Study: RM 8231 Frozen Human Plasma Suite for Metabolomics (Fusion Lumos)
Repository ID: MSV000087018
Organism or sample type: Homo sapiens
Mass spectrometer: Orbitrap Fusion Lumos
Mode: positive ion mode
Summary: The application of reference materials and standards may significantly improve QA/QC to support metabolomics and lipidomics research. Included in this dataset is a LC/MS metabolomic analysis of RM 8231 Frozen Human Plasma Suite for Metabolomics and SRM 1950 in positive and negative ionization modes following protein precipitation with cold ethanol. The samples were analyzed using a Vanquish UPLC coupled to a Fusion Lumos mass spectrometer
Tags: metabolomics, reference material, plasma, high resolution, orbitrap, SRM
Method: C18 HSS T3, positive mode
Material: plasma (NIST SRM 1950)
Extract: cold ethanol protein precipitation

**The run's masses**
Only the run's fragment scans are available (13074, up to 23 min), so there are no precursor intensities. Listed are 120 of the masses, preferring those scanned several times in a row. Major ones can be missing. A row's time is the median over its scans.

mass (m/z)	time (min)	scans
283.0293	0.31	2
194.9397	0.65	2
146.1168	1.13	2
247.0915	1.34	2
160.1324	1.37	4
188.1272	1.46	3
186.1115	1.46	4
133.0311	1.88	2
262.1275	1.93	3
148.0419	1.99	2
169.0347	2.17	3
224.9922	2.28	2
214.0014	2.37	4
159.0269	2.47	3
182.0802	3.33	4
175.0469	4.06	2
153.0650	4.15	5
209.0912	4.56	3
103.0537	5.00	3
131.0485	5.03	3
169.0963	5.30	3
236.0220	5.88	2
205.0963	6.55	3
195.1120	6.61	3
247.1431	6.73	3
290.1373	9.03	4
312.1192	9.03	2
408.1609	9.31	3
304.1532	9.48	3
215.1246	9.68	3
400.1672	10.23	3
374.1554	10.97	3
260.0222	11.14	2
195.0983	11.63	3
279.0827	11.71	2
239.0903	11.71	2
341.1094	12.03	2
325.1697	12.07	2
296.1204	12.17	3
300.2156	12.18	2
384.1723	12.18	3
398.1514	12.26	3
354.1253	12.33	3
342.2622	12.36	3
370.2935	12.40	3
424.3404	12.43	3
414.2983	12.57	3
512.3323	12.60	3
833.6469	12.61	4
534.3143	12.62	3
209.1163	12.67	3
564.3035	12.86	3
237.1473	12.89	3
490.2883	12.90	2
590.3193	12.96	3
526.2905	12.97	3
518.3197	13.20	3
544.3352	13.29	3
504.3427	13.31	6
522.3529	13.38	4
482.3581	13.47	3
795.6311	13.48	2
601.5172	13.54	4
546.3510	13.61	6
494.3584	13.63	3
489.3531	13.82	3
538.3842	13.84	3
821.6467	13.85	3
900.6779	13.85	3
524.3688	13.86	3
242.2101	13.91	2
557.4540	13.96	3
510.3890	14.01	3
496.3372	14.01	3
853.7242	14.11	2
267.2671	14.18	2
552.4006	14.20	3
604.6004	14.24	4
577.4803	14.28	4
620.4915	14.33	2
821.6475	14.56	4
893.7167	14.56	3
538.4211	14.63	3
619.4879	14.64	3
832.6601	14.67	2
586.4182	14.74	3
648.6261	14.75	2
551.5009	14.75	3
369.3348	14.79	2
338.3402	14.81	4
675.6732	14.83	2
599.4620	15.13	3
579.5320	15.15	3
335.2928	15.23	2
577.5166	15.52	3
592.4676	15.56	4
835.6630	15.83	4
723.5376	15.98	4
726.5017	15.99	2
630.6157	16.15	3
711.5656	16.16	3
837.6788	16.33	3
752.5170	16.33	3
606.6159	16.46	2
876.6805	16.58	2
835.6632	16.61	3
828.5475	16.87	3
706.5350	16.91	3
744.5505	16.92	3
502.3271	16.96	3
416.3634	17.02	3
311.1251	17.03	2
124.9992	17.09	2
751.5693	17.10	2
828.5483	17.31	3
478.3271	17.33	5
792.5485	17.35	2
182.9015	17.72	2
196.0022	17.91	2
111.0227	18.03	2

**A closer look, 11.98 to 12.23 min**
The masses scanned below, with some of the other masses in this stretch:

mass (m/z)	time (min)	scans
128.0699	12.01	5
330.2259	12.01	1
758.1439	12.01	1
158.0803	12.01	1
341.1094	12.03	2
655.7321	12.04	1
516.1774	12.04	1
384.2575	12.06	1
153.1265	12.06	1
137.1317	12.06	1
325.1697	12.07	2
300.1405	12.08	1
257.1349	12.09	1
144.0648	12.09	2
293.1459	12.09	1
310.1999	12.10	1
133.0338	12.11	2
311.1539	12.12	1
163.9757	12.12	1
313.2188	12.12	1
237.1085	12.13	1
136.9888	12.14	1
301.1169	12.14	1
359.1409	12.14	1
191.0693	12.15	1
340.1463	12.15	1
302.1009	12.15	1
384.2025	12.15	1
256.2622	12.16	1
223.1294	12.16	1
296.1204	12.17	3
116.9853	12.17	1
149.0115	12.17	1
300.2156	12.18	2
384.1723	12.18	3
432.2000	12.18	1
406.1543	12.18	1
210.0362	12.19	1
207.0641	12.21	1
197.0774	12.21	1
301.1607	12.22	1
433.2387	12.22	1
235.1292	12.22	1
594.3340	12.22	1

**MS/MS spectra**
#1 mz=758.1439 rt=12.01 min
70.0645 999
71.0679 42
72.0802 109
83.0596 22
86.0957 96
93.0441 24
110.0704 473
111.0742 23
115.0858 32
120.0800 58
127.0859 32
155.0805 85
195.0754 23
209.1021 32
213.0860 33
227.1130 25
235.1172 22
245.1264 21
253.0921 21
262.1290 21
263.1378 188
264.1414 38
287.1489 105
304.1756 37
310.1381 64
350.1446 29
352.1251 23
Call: Low-mass fragments fit 155.0805 C7H11N2O2+, 120.0800 C8H10N+, 110.0704 C5H8N3+, 86.0957 C5H12N+, 72.0802 C4H10N+, 70.0645 C4H8N+. Often a marker: 110.0704 (histidine immonium), 70.0645 (proline immonium); isomers are possible.

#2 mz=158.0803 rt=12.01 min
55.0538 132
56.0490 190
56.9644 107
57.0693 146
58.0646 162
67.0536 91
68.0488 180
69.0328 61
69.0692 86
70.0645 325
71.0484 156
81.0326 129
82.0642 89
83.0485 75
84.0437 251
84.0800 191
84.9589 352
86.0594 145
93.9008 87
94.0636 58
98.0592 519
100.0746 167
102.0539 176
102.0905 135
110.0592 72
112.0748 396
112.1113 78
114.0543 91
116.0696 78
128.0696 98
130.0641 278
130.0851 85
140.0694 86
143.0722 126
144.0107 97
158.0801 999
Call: Ion C7H12NO3+, likely [M+H]+ of C7H11NO3; structure open. Estimated probability 0.72.
Fragment ions:
- 158.0801 = precursor
- 140.0694 = C7H10NO2+ (loss of H2O)
- 130.0851 = C6H12NO2+ (loss of CO)
- 128.0696 = C6H10NO2+ (loss of CH2O)
- 116.0696 = C5H10NO2+ (loss of C2H2O)
- 114.0543 = C5H8NO2+ (loss of C2H4O)
- 112.0748 = C6H10NO+ (loss of CH2O2)
- 110.0592 = C6H8NO+ (loss of CH4O2)
- 102.0905 = C5H12NO+ (loss of C2O2)
- 102.0539 = C4H8NO2+ (loss of C3H4O)
- 100.0746 = C5H10NO+ (loss of C2H2O2)
- 98.0592 = C5H8NO+ (loss of C2H4O2)
- 94.0636 = C6H8N+ (loss of CH2O2 + H2O)
- 86.0594 = C4H8NO+ (loss of C3H4O2)
- 84.0800 = C5H10N+ (loss of C2H2O3)
- 84.0437 = C4H6NO+ (loss of C3H6O2)
- 83.0485 = C5H7O+ (loss of C2H5NO2)
- 82.0642 = C5H8N+ (loss of C2H4O3)
- 81.0326 = C5H5O+ (loss of C2H7NO2)
- 71.0484 = C4H7O+ (loss of C3H5NO2)
- 70.0645 = C4H8N+ (loss of C3H4O3)
- 69.0692 = C5H9+ (loss of C2H3NO3)
- 69.0328 = C4H5O+ (loss of C3H7NO2)
- 68.0488 = C4H6N+ (loss of C3H6O3)
- 67.0536 = C5H7+ (loss of C2H5NO3)
- 58.0646 = C3H8N+
- 57.0693 = C4H9+
- 56.0490 = C3H6N+
- 55.0538 = C4H7+

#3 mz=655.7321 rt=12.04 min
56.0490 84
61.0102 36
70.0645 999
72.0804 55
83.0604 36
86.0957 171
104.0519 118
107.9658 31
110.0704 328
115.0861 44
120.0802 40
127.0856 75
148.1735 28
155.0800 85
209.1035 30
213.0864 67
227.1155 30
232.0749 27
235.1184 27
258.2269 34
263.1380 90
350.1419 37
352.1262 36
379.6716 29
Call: Low-mass fragments fit 155.0800 C7H11N2O2+, 127.0856 C6H11N2O+, 110.0704 C5H8N3+, 86.0957 C5H12N+, 72.0804 C4H10N+, 70.0645 C4H8N+, 56.0490 C3H6N+. Often a marker: 110.0704 (histidine immonium), 86.0957 (leucine or isoleucine immonium), 70.0645 (proline immonium); isomers are possible.

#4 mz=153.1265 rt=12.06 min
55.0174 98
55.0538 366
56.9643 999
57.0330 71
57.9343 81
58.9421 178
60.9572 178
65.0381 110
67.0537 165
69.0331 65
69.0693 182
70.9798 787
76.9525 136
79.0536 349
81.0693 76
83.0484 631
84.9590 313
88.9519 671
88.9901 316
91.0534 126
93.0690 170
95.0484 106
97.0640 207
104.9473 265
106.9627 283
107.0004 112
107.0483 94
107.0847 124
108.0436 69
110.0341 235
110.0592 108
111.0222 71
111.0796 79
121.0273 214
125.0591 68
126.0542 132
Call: Ion C10H17O+, likely [M+H]+ of C10H16O; structure open. Much of the strong signal is not assigned to this ion.

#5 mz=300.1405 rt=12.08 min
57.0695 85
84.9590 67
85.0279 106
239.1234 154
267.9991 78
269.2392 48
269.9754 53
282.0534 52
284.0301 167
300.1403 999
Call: Best ion formula, uncertain: C10H18N7O4+.

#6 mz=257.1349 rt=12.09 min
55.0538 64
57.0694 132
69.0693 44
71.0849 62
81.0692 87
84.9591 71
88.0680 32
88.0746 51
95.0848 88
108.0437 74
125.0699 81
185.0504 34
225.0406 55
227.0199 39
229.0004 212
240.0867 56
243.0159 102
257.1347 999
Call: Low-mass fragments fit 125.0699 C6H9N2O+, 108.0437 C6H6NO+, 95.0848 C7H11+, 88.0746 C4H10NO+, 81.0692 C6H9+, 71.0849 C5H11+, 69.0693 C5H9+, 57.0694 C4H9+, 55.0538 C4H7+.

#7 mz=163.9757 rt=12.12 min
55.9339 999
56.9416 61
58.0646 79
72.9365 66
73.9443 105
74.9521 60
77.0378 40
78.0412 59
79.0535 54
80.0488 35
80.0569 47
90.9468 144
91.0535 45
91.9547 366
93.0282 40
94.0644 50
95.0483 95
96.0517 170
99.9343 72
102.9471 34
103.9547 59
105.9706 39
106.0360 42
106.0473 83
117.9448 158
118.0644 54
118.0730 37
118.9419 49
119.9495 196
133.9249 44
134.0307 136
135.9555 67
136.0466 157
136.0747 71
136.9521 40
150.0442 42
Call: Likely inorganic or metal-containing ion. Estimated probability 0.80.

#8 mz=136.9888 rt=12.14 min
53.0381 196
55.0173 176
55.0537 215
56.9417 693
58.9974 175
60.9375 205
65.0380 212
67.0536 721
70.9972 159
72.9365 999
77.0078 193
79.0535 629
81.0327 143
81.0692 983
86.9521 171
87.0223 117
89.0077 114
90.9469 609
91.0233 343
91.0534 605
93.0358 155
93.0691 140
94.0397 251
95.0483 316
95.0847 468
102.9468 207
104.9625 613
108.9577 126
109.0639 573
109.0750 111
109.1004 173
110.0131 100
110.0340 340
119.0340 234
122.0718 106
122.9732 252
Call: Reads as iron adduct ion (FeC2H9O3+). This scan alone may not settle the call. Estimated probability 0.95.

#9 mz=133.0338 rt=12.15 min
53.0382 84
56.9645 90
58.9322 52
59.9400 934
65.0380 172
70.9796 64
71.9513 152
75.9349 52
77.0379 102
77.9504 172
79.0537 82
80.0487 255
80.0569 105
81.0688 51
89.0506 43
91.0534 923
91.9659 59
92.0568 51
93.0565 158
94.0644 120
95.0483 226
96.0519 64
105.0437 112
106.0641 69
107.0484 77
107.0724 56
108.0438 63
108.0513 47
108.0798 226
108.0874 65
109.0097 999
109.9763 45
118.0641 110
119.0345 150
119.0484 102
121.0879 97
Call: Reads as magnesium adduct ion (MgC3H9O4+). This scan alone may not settle the call. Estimated probability 0.95.

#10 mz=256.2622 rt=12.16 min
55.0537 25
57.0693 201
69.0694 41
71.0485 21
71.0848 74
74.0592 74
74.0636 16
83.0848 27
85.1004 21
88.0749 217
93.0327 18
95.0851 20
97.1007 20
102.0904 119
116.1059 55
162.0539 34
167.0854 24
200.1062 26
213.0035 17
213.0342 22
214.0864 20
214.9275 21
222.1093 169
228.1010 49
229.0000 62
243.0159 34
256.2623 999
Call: Likely Palmitamide, CCCCCCCCCCCCCCCC(N)=O or a close isomer (C16H33NO, [M+H]+). Estimated probability 0.83.
Fragment ions:
- 256.2623 = precursor
- 116.1059 = C6H14NO+
- 102.0904 = C5H12NO+
- 97.1007 = C7H13+
- 95.0851 = C7H11+
- 88.0749 = C4H10NO+
- 85.1004 = C6H13+
- 83.0848 = C6H11+
- 74.0592 = C3H8NO+
- 71.0848 = C5H11+
- 71.0485 = C4H7O+
- 69.0694 = C5H9+
- 57.0693 = C4H9+
- 55.0537 = C4H7+

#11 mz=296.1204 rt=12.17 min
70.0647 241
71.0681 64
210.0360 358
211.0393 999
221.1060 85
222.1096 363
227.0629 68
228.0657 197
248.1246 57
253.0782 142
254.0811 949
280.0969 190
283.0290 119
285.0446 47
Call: The ion is C17H18N3S+. Much of the strong signal is not assigned to this ion.

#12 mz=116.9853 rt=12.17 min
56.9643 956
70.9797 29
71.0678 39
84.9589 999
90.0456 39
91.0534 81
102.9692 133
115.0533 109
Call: Likely inorganic or metal-containing ion. Estimated probability 0.80.

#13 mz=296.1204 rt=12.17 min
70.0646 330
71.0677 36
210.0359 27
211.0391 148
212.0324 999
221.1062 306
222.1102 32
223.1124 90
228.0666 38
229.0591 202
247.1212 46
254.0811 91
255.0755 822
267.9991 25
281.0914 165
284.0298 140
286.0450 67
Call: The ion is C17H18N3S+. Much of the strong signal is not assigned to this ion.

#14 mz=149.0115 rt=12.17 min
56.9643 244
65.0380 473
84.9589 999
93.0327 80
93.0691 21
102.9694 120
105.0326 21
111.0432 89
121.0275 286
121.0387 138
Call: Precursor loses C2H6O to 102.9694.

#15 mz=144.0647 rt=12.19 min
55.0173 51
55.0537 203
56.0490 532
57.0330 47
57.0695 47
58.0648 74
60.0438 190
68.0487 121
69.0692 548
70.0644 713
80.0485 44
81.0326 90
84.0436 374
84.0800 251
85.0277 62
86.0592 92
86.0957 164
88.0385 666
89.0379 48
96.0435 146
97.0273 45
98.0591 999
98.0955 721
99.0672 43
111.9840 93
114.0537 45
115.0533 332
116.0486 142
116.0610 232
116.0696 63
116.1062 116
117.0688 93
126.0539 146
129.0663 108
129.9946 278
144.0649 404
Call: The ion is C6H10NO3+. Estimated probability 0.98.
Fragment ions:
- 144.0649 = precursor
- 126.0539 = C6H8NO2+ (loss of H2O)
- 116.0696 = C5H10NO2+ (loss of CO)
- 114.0537 = C5H8NO2+ (loss of CH2O)
- 98.0591 = C5H8NO+ (loss of CH2O2)
- 97.0273 = C5H5O2+ (loss of CH5NO)
- 96.0435 = C5H6NO+ (loss of CH4O2)
- 88.0385 = C3H6NO2+ (loss of C3H4O)
- 86.0592 = C4H8NO+ (loss of C2H2O2)
- 85.0277 = C4H5O2+ (loss of C2H5NO)
- 84.0436 = C4H6NO+ (loss of C2H4O2)
- 81.0326 = C5H5O+ (loss of CH5NO2)
- 80.0485 = C5H6N+ (loss of CH2O2 + H2O)
- 70.0644 = C4H8N+ (loss of C2H2O3)
- 69.0692 = C5H9+ (loss of CHNO3)
- 68.0487 = C4H6N+ (loss of C2H4O3)
- 60.0438 = C2H6NO+ (loss of C4H4O2)
- 58.0648 = C3H8N+ (loss of C3H2O3)
- 57.0695 = C4H9+ (loss of C2HNO3)
- 57.0330 = C3H5O+ (loss of C3H5NO2)
- 56.0490 = C3H6N+ (loss of C3H4O3)
- 55.0537 = C4H7+ (loss of C2H3NO3)
- 55.0173 = C3H3O+ (loss of C3H7NO2)

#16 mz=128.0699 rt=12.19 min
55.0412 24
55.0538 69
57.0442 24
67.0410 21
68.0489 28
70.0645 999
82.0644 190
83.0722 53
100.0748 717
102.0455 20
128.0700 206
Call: The ion is C6H10NO2+. Estimated probability 0.99.
Fragment ions:
- 128.0700 = precursor
- 100.0748 = C5H10NO+ (loss of CO)
- 82.0644 = C5H8N+ (loss of CH2O2)
- 70.0645 = C4H8N+ (loss of C2H2O2)
- 55.0538 = C4H7+ (loss of C2H3NO2)

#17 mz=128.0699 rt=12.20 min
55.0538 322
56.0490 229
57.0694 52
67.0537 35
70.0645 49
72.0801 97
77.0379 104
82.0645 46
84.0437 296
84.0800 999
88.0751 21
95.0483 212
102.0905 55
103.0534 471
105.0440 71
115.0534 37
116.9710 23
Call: The ion is C6H10NO2+. Estimated probability 0.99.
Fragment ions:
- 84.0800 = C5H10N+ (loss of CO2)
- 84.0437 = C4H6NO+ (loss of C2H4O)
- 82.0645 = C5H8N+ (loss of CH2O2)
- 72.0801 = C4H10N+ (loss of C2O2)
- 70.0645 = C4H8N+ (loss of C2H2O2)
- 57.0694 = C4H9+ (loss of C2HNO2)
- 56.0490 = C3H6N+ (loss of C3H4O2)
- 55.0538 = C4H7+ (loss of C2H3NO2)

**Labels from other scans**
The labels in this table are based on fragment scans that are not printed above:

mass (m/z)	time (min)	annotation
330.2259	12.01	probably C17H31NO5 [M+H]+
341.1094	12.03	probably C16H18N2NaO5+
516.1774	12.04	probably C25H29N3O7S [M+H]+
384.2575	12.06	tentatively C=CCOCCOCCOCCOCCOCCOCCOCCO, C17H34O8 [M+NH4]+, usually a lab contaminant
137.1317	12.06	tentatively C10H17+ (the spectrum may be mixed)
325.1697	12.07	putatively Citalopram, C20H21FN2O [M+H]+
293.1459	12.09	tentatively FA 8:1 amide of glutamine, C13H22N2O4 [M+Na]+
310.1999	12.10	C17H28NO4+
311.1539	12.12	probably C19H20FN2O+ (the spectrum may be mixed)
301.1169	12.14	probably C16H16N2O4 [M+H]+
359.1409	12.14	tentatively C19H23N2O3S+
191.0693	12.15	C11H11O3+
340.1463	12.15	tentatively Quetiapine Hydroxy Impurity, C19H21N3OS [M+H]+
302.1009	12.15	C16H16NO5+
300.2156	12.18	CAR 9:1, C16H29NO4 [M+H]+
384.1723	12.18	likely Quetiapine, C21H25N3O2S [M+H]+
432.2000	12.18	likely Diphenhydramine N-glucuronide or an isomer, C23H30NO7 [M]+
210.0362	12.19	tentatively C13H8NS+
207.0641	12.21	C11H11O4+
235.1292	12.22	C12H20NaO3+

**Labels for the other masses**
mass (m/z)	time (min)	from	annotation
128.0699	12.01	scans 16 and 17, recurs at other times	C6H10NO2+ (perhaps background, or a peak's tail)
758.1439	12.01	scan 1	unknown
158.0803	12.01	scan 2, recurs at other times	probably C7H11NO3 [M+H]+ (perhaps background, or a peak's tail)
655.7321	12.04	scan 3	unknown
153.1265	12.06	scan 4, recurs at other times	probably C10H16O [M+H]+ (the spectrum may be mixed) (perhaps background, or a peak's tail)
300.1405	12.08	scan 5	tentatively C10H18N7O4+
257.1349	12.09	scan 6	unknown
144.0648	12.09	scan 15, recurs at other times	C6H10NO3+ (perhaps background, or a peak's tail)
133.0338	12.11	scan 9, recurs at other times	probably a magnesium adduct ion (perhaps background, or a peak's tail)
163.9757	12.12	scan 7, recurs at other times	probably an inorganic or metal-containing ion (perhaps background, or a peak's tail)
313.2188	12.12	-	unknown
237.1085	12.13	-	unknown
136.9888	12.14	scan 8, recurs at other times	probably an iron adduct ion (perhaps background, or a peak's tail)
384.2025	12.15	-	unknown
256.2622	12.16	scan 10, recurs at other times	likely Palmitamide or an isomer, C16H33NO [M+H]+, usually a lab contaminant (perhaps background, or a peak's tail)
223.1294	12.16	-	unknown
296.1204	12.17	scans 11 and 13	probably C17H18N3S+ (the spectrum may be mixed)
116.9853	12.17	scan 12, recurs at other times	probably an inorganic or metal-containing ion (perhaps background, or a peak's tail)
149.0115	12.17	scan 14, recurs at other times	unknown (perhaps background, or a peak's tail)
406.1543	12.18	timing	probably [M+Na]+ of the molecule that gives 384.1723 (likely Quetiapine)
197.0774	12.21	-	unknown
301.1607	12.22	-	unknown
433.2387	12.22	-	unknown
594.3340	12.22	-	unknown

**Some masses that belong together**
- At 12.18 min, 2 masses probably come from one molecule, likely Quetiapine (C21H25N3O2S): 384.1723 [M+H]+ and 406.1543 [M+Na]+.